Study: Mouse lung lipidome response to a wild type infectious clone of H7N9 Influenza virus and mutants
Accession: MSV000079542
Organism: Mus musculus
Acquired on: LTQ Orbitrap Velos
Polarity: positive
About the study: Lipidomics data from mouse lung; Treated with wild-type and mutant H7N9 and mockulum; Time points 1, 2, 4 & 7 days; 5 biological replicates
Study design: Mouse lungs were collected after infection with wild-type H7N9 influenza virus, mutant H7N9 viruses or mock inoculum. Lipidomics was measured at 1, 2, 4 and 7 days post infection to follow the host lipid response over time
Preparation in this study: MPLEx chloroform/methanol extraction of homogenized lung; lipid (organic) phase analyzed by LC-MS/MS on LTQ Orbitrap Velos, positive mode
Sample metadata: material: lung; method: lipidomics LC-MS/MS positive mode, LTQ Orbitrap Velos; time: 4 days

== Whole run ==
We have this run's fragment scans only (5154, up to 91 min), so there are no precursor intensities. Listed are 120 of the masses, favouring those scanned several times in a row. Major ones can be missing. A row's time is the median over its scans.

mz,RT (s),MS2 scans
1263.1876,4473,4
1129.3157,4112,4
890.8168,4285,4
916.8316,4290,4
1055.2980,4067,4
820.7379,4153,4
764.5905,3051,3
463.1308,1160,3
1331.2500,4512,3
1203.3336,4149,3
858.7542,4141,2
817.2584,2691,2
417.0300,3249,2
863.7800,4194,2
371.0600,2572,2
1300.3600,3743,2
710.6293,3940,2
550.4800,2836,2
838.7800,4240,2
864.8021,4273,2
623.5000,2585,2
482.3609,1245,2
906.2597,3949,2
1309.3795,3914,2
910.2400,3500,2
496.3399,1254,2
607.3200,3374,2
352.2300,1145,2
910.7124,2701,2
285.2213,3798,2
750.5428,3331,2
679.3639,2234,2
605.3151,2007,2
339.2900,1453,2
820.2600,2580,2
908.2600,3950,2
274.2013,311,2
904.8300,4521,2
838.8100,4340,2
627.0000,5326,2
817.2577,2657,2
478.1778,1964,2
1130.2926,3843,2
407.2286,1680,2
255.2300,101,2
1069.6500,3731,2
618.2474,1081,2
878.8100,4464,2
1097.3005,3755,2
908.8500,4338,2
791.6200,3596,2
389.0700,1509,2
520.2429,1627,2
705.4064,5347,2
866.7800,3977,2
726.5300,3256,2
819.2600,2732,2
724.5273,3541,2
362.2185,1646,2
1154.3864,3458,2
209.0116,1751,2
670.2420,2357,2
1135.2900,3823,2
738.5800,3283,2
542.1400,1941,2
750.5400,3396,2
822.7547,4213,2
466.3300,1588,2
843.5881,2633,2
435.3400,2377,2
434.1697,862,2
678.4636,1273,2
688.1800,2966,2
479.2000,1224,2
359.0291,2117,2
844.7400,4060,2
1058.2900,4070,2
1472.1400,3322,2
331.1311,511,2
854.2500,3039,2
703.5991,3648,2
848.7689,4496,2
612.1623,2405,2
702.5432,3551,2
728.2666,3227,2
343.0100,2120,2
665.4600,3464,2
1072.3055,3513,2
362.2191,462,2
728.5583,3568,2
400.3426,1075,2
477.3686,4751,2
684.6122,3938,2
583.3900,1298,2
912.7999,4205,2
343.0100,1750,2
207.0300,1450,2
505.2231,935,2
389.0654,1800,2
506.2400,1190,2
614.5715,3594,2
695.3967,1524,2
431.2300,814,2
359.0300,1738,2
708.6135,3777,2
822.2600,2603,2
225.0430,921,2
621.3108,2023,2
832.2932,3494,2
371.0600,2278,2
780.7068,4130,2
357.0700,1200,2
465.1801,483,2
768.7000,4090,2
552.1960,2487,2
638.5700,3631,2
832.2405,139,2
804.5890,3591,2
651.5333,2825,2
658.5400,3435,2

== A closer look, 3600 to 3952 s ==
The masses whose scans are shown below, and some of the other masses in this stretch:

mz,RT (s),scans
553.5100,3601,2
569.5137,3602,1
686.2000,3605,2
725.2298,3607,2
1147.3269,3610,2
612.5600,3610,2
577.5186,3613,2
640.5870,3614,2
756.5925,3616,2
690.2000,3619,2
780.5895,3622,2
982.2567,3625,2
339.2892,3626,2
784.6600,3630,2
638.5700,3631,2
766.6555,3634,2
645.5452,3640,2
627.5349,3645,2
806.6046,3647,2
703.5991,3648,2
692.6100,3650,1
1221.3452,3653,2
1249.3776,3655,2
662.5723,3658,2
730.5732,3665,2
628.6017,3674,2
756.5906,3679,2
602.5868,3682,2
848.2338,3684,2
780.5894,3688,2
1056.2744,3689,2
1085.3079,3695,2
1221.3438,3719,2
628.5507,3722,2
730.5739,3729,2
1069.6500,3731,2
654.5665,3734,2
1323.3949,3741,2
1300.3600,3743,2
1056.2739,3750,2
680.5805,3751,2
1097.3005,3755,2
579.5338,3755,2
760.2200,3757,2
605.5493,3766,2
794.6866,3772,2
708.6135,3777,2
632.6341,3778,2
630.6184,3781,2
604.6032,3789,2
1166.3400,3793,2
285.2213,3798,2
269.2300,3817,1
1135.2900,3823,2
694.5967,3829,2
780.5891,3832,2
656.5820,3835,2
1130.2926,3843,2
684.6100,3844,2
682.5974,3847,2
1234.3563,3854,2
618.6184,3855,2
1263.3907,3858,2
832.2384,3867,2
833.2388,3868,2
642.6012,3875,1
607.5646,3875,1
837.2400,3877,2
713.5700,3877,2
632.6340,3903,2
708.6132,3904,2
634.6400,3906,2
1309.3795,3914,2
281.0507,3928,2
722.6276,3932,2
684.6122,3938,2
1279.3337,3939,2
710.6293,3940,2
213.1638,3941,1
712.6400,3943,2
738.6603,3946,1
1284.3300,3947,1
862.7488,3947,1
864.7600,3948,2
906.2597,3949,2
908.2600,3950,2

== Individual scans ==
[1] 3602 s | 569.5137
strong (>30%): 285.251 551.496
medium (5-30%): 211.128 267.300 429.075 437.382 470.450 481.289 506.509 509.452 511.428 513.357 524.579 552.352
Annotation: Ion formula probably C35H69O5+.

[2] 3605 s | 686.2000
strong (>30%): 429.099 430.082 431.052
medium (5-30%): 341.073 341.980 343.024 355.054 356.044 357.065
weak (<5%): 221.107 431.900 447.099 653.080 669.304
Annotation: Likely siloxane background ion. This scan alone may not settle the call.

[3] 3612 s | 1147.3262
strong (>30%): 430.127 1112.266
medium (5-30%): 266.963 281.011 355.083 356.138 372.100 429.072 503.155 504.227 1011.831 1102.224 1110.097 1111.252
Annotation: Ion formula probably C54H60NaO26+.
Annotated peaks:
430.127 = C22H22O9+•
356.138 = C22H21NaO3+•
281.011 = C6H10NaO11+

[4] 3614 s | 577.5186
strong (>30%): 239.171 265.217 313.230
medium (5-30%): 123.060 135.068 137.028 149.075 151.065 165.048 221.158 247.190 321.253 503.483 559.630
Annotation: Ion C37H69O4+, likely [M+H-H2O]+ of C37H70O5; structure open. This scan alone may not settle the call.
Annotated peaks:
503.483 = C34H63O2+
265.217 = C17H29O2+
247.190 = C13H27O4+

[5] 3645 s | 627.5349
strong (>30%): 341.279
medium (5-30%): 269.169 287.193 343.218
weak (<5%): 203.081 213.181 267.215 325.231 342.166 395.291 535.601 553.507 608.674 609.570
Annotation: Ion formula probably C41H71O4+. This scan alone may not settle the call. Some main peaks are unassigned, so the spectrum may be mixed.

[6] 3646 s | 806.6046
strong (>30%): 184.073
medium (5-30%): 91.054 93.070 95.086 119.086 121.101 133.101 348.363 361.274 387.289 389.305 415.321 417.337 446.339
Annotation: Ion formula probably C47H85NO7P+.
Annotated peaks:
446.339 = C24H49NO4P+
417.337 = C27H45O3+
415.321 = C27H43O3+
389.305 = C25H41O3+
387.289 = C25H39O3+
361.274 = C23H37O3+
348.363 = C24H46N+
184.073 = C5H15NO4P+
133.101 = C10H13+
121.101 = C9H13+
119.086 = C9H11+
95.086 = C7H11+
93.070 = C7H9+
91.054 = C7H7+

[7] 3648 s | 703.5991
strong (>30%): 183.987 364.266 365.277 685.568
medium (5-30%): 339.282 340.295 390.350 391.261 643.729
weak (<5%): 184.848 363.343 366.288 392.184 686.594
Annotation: Ion formula probably C43H79N2O5+. This ion alone may not settle the call.

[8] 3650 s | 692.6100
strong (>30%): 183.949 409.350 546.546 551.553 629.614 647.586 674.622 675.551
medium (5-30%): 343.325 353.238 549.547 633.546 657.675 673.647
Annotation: Likely inorganic or metal-containing ion.

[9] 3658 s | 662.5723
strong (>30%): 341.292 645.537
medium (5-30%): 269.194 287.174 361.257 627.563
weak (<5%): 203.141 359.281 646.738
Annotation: Ion formula probably C41H76NO5+.
Annotated peaks:
627.563 = C41H73NO3+•

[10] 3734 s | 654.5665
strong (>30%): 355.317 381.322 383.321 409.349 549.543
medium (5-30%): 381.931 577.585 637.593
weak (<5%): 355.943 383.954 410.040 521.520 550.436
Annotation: The ion is C39H76NO6+. This scan alone may not settle the call.

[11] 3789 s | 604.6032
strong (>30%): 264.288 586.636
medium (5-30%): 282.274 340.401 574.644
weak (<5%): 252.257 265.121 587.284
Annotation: Likely inorganic or metal-containing ion.

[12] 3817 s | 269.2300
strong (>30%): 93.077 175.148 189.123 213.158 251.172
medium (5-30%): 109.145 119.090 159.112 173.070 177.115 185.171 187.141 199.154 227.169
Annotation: Unassigned.

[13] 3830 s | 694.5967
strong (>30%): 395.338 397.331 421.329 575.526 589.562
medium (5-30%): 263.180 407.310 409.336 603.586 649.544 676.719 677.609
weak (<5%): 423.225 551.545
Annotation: Ion formula probably C42H80NO6+.
Annotated peaks:
649.544 = C40H73O6+
575.526 = C34H71O6+
397.331 = C24H45O4+
263.180 = C20H23+

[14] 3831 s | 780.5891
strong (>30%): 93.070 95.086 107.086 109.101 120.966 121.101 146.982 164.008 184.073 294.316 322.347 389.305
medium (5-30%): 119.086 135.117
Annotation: The ion is C45H83NO7P+.
Annotated peaks:
389.305 = C25H41O3+
322.347 = C22H44N+
294.316 = C20H40N+
184.073 = C5H15NO4P+
135.117 = C10H15+
121.101 = C9H13+
119.086 = C9H11+
109.101 = C8H13+
107.086 = C8H11+
95.086 = C7H11+
93.070 = C7H9+

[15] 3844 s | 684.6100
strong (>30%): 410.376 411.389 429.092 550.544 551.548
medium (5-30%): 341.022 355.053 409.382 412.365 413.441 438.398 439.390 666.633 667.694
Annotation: The ion is C41H82NO6+. This scan alone may not settle the call.

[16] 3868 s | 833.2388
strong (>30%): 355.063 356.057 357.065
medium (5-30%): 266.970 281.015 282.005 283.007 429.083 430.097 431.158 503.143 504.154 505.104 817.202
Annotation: Likely siloxane background ion. This scan alone may not settle the call.

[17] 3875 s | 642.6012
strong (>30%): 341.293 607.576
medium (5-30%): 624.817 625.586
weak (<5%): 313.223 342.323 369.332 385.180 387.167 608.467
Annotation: The ion is C39H80NO5+.

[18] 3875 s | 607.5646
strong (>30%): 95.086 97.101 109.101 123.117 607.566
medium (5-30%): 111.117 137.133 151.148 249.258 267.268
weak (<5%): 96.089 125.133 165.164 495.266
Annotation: The ion is C39H75O4+.
Annotated peaks:
607.566 = C39H75O4+ precursor
267.268 = C18H35O+
249.258 = C18H33+
151.148 = C11H19+
137.133 = C10H17+
125.133 = C9H17+
123.117 = C9H15+
111.117 = C8H15+
109.101 = C8H13+
97.101 = C7H13+
95.086 = C7H11+

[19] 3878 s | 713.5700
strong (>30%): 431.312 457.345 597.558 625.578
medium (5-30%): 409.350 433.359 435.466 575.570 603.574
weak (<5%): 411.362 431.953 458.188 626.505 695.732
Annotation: Ion formula probably C43H78NaO6+.
Annotated peaks:
625.578 = C39H77O5+
603.574 = C40H75O3+
597.558 = C39H74NaO2+
431.312 = C25H44NaO4+

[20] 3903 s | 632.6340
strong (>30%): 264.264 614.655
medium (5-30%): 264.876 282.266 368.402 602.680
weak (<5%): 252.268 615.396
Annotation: The ion is C42H82NO2+. This scan alone may not settle the call. Some main peaks are unassigned, so the spectrum may be mixed.

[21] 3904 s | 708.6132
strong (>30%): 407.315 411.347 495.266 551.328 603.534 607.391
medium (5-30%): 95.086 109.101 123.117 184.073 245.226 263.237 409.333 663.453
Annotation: The ion is C43H82NO6+. Some main peaks are unassigned, so the spectrum may be mixed.

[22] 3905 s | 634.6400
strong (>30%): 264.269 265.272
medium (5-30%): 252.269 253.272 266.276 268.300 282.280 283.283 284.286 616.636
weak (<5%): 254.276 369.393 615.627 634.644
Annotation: Ion formula probably C42H82NO2+. The selected precursor is its M+2 isotope peak.

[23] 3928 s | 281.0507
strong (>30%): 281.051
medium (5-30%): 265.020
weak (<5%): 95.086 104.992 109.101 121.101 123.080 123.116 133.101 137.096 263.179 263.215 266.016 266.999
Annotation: Unassigned.

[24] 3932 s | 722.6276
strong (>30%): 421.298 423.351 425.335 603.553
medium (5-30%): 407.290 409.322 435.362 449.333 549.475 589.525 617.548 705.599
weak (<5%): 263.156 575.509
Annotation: The ion is C44H84NO6+. This scan alone may not settle the call.

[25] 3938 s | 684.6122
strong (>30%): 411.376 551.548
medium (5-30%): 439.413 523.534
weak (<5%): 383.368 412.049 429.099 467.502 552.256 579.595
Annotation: The ion is C41H82NO6+. This scan alone may not settle the call. Some main peaks are unassigned, so the spectrum may be mixed.

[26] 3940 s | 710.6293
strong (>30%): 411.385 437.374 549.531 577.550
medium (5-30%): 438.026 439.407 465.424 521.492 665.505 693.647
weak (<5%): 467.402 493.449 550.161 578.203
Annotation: The ion is C43H84NO6+. This scan alone may not settle the call.

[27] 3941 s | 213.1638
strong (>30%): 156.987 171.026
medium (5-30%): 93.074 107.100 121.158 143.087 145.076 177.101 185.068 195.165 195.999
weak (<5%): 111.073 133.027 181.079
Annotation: The ion is C16H21+. This scan alone may not settle the call. Some main peaks are unassigned, so the spectrum may be mixed.

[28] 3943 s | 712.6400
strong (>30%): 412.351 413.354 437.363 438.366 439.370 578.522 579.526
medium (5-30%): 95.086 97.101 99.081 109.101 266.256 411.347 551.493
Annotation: Ion formula probably C43H86NO6+.

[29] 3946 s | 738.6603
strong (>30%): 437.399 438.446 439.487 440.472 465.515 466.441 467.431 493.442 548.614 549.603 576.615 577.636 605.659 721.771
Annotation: Ion formula probably C45H88NO6+.

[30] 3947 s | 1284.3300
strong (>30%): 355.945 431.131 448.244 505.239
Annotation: Ion formula probably C63H58Cl2N9O17+. The selected precursor is its M+2 isotope peak.

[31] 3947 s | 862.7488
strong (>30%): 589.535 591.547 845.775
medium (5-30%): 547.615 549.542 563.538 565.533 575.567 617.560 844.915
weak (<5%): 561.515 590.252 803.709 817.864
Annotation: Ion formula probably C53H100NO7+. This scan alone may not settle the call.

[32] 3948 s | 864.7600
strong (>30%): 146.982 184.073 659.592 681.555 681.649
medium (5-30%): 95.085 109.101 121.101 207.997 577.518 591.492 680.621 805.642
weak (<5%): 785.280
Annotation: By mass alone: 121.101 C9H13+, 109.101 C8H13+, 95.085 C7H11+.

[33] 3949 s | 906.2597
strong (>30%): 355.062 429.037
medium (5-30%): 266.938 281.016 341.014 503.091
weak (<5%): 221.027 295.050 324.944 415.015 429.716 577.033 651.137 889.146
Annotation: Likely siloxane background ion. This scan alone may not settle the call.

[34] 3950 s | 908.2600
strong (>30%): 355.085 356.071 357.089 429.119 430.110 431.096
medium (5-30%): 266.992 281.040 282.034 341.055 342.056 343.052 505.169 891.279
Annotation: Likely siloxane background ion. This scan alone may not settle the call.

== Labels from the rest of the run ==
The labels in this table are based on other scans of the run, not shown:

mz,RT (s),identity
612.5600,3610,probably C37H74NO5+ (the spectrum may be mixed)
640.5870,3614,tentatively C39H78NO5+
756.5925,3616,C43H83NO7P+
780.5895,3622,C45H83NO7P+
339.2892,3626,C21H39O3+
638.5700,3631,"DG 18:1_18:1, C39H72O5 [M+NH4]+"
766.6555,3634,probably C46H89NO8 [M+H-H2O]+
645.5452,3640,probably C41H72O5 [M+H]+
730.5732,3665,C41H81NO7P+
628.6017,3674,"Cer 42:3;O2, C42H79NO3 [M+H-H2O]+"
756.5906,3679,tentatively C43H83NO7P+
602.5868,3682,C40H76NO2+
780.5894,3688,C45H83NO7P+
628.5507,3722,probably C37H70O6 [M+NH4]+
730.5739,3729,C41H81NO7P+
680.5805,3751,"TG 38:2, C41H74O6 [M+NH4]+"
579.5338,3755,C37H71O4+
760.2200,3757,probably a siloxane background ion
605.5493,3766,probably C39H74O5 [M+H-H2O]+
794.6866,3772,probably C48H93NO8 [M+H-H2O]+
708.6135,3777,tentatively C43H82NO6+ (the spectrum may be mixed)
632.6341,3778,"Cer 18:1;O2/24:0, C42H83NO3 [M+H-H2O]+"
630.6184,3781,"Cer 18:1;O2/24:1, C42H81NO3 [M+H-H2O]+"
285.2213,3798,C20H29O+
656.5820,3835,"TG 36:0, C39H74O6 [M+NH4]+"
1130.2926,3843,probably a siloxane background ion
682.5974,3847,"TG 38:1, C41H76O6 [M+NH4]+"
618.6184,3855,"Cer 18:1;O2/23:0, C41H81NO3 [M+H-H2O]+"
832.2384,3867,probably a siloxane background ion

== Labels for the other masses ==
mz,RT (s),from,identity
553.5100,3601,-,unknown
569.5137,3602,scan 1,tentatively C35H69O5+
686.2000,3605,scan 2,probably a siloxane background ion
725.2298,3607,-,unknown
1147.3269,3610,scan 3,tentatively C54H60NaO26+
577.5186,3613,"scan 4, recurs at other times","probably C37H70O5 [M+H-H2O]+ (perhaps background, or a peak's tail)"
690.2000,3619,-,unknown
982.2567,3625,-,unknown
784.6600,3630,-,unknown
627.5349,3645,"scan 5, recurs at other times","tentatively C41H71O4+ (the spectrum may be mixed) (perhaps background, or a peak's tail)"
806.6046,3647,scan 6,tentatively C47H85NO7P+
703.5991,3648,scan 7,tentatively C43H79N2O5+
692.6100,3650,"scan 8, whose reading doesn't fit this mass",unknown
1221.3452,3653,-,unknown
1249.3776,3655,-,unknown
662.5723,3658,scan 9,tentatively C41H76NO5+
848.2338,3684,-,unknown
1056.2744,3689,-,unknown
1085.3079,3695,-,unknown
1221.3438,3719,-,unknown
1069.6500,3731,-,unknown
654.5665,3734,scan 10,probably C39H76NO6+
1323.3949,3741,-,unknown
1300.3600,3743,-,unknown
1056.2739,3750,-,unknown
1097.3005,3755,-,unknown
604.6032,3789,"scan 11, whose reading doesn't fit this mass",unknown
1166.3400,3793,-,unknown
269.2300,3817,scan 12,unknown
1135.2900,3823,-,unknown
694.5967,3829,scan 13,tentatively C42H80NO6+
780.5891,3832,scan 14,C45H83NO7P+
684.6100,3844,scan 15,probably C41H82NO6+
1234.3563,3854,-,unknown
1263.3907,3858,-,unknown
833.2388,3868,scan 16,probably a siloxane background ion
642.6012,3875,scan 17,probably C39H80NO5+
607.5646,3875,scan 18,C39H75O4+
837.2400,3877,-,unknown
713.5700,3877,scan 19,tentatively C43H78NaO6+
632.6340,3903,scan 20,probably C42H82NO2+ (the spectrum may be mixed)
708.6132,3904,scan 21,probably C43H82NO6+ (the spectrum may be mixed)
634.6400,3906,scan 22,perhaps an isotope peak of C42H82NO2+
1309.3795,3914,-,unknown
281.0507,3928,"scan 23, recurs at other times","unknown (perhaps background, or a peak's tail)"
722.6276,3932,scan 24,probably C44H84NO6+
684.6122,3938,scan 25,probably C41H82NO6+ (the spectrum may be mixed)
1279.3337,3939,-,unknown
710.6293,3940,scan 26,probably C43H84NO6+
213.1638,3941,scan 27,probably C16H21+ (the spectrum may be mixed)
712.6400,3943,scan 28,tentatively C43H86NO6+
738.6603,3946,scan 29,tentatively C45H88NO6+
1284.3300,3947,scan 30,perhaps an isotope peak of C63H58Cl2N9O17+
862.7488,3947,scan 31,tentatively C53H100NO7+
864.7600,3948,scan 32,unknown
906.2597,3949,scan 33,probably a siloxane background ion
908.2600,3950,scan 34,probably a siloxane background ion